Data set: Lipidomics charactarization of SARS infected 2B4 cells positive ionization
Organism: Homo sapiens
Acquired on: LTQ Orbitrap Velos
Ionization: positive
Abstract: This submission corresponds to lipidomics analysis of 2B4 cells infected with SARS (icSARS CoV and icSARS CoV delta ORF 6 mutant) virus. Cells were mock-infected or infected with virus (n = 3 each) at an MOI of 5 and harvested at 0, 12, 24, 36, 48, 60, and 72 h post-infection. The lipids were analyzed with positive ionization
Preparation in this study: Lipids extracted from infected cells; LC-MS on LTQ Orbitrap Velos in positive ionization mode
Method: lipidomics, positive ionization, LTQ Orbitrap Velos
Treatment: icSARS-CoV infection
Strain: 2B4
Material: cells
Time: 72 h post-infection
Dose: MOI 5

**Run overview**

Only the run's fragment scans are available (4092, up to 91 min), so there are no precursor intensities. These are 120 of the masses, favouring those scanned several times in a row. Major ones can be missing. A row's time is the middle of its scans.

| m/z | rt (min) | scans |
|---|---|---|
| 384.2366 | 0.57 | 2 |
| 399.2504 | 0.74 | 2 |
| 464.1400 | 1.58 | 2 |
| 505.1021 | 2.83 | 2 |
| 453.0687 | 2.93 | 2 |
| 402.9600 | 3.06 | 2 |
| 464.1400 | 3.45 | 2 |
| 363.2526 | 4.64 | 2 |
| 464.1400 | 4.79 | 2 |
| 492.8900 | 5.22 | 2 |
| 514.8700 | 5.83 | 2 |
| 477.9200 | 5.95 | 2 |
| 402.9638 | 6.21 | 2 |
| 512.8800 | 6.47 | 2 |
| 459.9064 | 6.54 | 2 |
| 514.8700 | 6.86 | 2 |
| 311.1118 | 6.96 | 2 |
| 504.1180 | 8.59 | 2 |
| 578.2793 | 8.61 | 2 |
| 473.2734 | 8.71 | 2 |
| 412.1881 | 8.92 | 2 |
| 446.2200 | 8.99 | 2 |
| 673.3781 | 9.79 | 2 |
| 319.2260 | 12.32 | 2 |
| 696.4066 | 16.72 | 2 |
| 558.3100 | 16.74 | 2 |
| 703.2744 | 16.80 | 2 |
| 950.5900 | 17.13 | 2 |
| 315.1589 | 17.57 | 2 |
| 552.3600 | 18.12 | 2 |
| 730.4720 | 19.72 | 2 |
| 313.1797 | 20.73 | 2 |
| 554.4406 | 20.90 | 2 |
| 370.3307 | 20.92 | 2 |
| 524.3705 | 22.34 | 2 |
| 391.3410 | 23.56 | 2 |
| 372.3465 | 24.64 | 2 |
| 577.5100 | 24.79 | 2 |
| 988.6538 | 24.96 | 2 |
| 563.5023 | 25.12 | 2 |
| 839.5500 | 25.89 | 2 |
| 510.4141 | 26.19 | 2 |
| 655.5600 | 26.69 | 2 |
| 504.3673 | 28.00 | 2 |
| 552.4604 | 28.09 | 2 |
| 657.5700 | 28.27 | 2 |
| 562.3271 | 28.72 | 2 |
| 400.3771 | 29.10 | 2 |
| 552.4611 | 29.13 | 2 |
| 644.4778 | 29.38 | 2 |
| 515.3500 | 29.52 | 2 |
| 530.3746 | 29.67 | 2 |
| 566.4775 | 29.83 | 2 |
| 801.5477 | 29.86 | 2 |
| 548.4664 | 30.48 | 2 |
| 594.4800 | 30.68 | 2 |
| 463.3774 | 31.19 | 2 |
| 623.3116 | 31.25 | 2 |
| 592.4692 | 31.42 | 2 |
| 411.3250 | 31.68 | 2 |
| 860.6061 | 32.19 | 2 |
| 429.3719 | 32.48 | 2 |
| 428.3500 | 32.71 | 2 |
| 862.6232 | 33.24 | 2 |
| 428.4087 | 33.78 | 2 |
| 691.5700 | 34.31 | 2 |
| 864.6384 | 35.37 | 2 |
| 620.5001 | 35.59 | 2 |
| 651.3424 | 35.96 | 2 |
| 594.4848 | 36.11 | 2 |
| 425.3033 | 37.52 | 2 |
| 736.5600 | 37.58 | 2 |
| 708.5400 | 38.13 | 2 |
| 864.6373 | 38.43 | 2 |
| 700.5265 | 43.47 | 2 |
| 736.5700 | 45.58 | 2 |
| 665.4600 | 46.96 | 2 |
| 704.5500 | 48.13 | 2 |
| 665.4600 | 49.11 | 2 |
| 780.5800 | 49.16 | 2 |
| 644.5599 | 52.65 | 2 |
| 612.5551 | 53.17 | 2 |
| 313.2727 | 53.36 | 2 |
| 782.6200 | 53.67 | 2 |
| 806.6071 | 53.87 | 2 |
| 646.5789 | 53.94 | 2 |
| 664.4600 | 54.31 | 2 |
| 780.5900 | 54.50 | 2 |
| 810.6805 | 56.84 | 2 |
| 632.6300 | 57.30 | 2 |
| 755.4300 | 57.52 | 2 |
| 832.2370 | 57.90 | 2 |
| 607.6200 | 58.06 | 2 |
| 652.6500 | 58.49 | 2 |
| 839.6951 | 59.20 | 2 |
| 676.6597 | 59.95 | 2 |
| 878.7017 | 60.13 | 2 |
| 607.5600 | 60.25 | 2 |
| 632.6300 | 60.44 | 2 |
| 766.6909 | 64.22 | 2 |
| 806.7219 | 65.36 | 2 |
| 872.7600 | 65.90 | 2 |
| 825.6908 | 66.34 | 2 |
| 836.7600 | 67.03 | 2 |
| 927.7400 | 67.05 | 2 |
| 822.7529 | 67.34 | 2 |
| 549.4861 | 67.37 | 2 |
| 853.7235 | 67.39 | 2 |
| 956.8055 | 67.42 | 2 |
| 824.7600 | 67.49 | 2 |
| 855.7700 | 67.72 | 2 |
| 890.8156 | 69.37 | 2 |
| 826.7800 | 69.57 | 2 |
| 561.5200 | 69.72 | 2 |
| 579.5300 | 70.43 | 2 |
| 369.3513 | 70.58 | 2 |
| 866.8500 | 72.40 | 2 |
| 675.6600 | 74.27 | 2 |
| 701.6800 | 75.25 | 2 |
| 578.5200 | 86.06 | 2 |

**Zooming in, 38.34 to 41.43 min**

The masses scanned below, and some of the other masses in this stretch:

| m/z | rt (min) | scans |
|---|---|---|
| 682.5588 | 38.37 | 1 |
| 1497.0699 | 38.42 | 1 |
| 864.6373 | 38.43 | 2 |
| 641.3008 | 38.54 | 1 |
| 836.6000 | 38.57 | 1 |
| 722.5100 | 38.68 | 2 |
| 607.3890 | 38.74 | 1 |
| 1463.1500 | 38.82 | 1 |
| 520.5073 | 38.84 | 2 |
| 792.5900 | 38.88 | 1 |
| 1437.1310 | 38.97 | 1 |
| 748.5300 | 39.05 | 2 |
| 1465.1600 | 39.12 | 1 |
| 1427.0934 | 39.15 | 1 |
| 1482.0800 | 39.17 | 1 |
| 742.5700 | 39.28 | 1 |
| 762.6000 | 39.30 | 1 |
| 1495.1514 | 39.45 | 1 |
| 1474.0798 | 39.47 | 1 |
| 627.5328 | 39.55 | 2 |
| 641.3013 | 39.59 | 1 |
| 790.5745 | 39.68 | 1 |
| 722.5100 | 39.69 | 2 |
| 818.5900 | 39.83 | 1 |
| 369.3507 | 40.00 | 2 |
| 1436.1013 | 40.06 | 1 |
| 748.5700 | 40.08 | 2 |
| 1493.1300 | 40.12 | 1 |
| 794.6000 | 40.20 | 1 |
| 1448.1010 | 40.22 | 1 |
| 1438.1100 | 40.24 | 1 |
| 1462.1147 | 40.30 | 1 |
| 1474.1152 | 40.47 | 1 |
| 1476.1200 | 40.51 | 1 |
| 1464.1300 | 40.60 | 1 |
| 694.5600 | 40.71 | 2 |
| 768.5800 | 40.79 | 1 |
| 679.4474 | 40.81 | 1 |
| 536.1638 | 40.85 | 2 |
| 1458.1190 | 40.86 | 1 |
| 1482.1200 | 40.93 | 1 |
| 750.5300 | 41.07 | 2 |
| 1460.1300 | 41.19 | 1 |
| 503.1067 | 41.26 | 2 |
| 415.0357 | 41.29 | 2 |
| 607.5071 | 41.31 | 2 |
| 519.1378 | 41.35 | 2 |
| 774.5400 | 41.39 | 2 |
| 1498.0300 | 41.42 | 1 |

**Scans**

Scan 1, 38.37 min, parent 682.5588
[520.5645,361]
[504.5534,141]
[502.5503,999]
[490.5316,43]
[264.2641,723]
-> Tentative composition C40H76NO7+. This scan alone may not settle the call.

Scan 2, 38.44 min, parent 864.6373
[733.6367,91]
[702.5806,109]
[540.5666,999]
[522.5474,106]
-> Ion formula C46H90NO13+; adduct and structure open. This scan alone may not settle the call.

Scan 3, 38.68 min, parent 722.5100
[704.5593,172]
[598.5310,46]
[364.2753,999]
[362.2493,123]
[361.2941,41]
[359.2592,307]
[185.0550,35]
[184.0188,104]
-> Tentative composition C41H73NO7P+.
Peak formulas, by exact mass: m/z 359.2592 C23H35O3+

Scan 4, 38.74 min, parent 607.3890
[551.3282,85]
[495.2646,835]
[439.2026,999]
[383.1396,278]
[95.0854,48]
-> C38H56O4P+; most likely C38H55O4P as [M+H]+. No structure assigned.
Peak formulas, by exact mass: m/z 95.0854 C7H11+; m/z 383.1396 C22H24O4P+; m/z 439.2026 C26H32O4P+; m/z 495.2646 C30H40O4P+; m/z 551.3282 C34H48O4P+ (loss of C4H8)
Candidates for C38H55O4P [M+H]+, with the chance of each: CC(C)(C)c1ccc(OP(=O)(Oc2ccc(C(C)(C)C)cc2C(C)(C)C)Oc2ccc(C(C)(C)C)cc2C(C)(C)C)cc1 (in silico): 0.16; (2-tert-butylphenyl) bis(2,4-ditert-butylphenyl) phosphate, CC(C)(C)c1ccc(OP(=O)(Oc2ccccc2C(C)(C)C)Oc2ccc(C(C)(C)C)cc2C(C)(C)C)c(C(C)(C)C)c1: 0.04; other: 0.80

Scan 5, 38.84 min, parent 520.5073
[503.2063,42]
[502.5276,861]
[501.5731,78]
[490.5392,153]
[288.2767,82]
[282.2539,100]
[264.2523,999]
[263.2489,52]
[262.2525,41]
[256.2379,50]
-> Ion formula C34H66NO2+; adduct and structure open. This scan alone may not settle the call. Some main peaks are unassigned, so the spectrum may be mixed.

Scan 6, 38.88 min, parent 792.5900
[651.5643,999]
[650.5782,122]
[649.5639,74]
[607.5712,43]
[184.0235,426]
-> Tentative composition C46H83NO7P+. This scan alone may not settle the call.

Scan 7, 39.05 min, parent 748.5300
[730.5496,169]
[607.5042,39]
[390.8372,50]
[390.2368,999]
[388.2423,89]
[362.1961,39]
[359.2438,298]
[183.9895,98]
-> Tentative composition C43H75NO7P+. This scan alone may not settle the call.

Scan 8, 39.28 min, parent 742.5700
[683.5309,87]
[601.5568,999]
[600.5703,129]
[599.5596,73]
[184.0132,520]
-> Tentative composition C42H81NO7P+.
Peak formulas, by exact mass: m/z 600.5703 C40H74NO2+; m/z 601.5568 C40H73O3+

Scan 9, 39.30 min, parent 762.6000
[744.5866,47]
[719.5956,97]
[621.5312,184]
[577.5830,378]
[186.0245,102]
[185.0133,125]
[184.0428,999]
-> Tentative composition C42H85NO8P+.
Peak formulas, by exact mass: m/z 719.5956 C41H84O7P+ (loss of HNCO); m/z 744.5866 C42H83NO7P+ (loss of H2O)

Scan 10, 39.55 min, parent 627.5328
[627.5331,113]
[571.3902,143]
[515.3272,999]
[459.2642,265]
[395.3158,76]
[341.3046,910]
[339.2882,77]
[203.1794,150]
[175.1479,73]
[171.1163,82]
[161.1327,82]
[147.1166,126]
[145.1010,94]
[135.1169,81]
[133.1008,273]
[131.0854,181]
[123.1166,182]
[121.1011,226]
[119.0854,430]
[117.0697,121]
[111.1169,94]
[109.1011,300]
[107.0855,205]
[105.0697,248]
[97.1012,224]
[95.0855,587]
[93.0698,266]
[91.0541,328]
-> Ion formula C41H71O4+; adduct and structure open. Likely class: Glycerolipids.
Peak formulas, by exact mass: m/z 91.0541 C7H7+; m/z 93.0698 C7H9+; m/z 95.0855 C7H11+; m/z 97.1012 C7H13+; m/z 105.0697 C8H9+; m/z 107.0855 C8H11+; m/z 109.1011 C8H13+; m/z 111.1169 C8H15+; m/z 117.0697 C9H9+; m/z 119.0854 C9H11+; m/z 121.1011 C9H13+; m/z 123.1166 C9H15+; m/z 131.0854 C10H11+; m/z 133.1008 C10H13+; m/z 135.1169 C10H15+; m/z 145.1010 C11H13+; m/z 147.1166 C11H15+; m/z 161.1327 C12H17+; m/z 171.1163 C13H15+; m/z 175.1479 C13H19+; m/z 203.1794 C15H23+; m/z 339.2882 C21H39O3+; m/z 341.3046 C21H41O3+; m/z 395.3158 C24H43O4+; m/z 627.5331 C41H71O4+ precursor

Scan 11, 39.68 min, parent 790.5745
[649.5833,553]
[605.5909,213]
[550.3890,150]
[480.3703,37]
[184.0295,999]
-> Tentative composition C46H81NO7P+. This scan alone may not settle the call.

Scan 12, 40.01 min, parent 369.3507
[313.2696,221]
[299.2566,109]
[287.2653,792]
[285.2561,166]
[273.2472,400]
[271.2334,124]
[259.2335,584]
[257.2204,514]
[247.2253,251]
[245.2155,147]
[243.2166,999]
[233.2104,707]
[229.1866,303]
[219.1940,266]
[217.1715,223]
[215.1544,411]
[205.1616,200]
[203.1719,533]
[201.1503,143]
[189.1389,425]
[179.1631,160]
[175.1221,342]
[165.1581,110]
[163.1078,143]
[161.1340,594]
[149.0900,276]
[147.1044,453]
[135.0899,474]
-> Tentative composition C27H45+. This scan alone may not settle the call. Some main peaks are unassigned, so the spectrum may be mixed.

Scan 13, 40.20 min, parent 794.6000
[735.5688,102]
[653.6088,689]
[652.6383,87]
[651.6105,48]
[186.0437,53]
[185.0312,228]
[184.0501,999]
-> Tentatively the lipid PC 38:3 (C46H86NO8P, [M+H-H2O]+).
Peak formulas, by exact mass: m/z 652.6383 C45H82NO+; m/z 735.5688 C44H80O6P+ (loss of C2H5NO)

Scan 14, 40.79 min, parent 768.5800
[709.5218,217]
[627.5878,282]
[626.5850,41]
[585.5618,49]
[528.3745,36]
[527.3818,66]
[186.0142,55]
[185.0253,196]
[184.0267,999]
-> Tentative composition C44H81NO7P+. What was isolated is the M+2 isotope of that ion.

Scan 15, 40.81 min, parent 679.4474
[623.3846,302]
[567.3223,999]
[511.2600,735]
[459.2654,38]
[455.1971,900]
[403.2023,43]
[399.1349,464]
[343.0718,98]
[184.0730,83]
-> C42H64O5P+; most likely C42H63O5P as [M+H]+. No structure assigned. Likely class: Organic phosphoric acids and derivatives.
Peak formulas, by exact mass: m/z 343.0718 C18H16O5P+; m/z 399.1349 C22H24O5P+; m/z 403.2023 C23H32O4P+; m/z 455.1971 C26H32O5P+; m/z 511.2600 C30H40O5P+; m/z 567.3223 C34H48O5P+; m/z 623.3846 C38H56O5P+ (loss of C4H8)

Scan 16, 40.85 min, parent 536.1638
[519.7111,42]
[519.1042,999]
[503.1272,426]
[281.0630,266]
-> Likely siloxane background ion. This scan alone may not settle the call.

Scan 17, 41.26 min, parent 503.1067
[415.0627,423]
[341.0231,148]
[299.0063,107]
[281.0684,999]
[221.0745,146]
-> Likely siloxane background ion. This scan alone may not settle the call.

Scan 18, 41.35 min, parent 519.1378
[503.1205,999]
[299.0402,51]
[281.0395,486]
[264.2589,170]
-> Likely siloxane background ion. This scan alone may not settle the call.

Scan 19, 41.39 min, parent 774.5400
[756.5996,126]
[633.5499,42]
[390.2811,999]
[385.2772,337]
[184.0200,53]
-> Tentative composition C45H77NO7P+. This scan alone may not settle the call.

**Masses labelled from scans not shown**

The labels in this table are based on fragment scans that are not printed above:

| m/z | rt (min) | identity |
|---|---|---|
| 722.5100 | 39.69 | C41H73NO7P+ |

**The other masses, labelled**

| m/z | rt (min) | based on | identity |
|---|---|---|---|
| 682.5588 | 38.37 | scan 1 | tentatively C40H76NO7+ |
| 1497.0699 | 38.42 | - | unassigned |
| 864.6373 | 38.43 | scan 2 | probably C46H90NO13+ |
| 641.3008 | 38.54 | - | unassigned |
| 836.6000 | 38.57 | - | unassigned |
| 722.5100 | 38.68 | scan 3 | tentatively C41H73NO7P+ |
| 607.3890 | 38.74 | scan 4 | probably C38H55O4P [M+H]+ |
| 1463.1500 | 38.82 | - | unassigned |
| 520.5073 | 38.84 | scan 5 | probably C34H66NO2+ (the spectrum may be mixed) |
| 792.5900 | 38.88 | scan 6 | tentatively C46H83NO7P+ |
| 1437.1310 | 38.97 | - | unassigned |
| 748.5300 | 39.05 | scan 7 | tentatively C43H75NO7P+ |
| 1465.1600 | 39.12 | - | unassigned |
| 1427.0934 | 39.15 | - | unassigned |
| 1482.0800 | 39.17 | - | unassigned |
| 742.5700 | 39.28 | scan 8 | tentatively C42H81NO7P+ |
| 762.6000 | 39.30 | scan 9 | tentatively C42H85NO8P+ |
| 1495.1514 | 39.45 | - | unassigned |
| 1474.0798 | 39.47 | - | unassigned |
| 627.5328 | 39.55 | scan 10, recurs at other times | C41H71O4+ (perhaps background, or a peak's tail) |
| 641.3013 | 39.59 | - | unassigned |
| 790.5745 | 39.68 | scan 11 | tentatively C46H81NO7P+ |
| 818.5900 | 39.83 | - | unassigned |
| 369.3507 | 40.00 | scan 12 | tentatively C27H45+ (the spectrum may be mixed) |
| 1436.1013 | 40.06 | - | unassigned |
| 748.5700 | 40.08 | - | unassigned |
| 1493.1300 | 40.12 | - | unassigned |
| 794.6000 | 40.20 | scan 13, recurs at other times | tentatively PC 38:3, C46H86NO8P [M+H-H2O]+ (perhaps background, or a peak's tail) |
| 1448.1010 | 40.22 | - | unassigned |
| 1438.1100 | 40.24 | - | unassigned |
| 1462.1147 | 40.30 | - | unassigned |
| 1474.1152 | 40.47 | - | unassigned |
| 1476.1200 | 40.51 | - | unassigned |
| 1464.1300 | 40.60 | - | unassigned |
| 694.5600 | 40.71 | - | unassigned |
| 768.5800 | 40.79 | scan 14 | perhaps an isotope peak of C44H81NO7P+ |
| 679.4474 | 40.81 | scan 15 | probably C42H63O5P [M+H]+ |
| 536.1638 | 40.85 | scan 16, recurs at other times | probably a siloxane background ion (perhaps background, or a peak's tail) |
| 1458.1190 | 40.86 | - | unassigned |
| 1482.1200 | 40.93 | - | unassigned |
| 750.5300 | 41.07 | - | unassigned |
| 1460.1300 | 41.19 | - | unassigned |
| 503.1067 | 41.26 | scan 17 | probably a siloxane background ion |
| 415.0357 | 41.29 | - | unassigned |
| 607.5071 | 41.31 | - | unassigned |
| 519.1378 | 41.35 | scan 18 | probably a siloxane background ion |
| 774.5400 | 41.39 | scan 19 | tentatively C45H77NO7P+ |
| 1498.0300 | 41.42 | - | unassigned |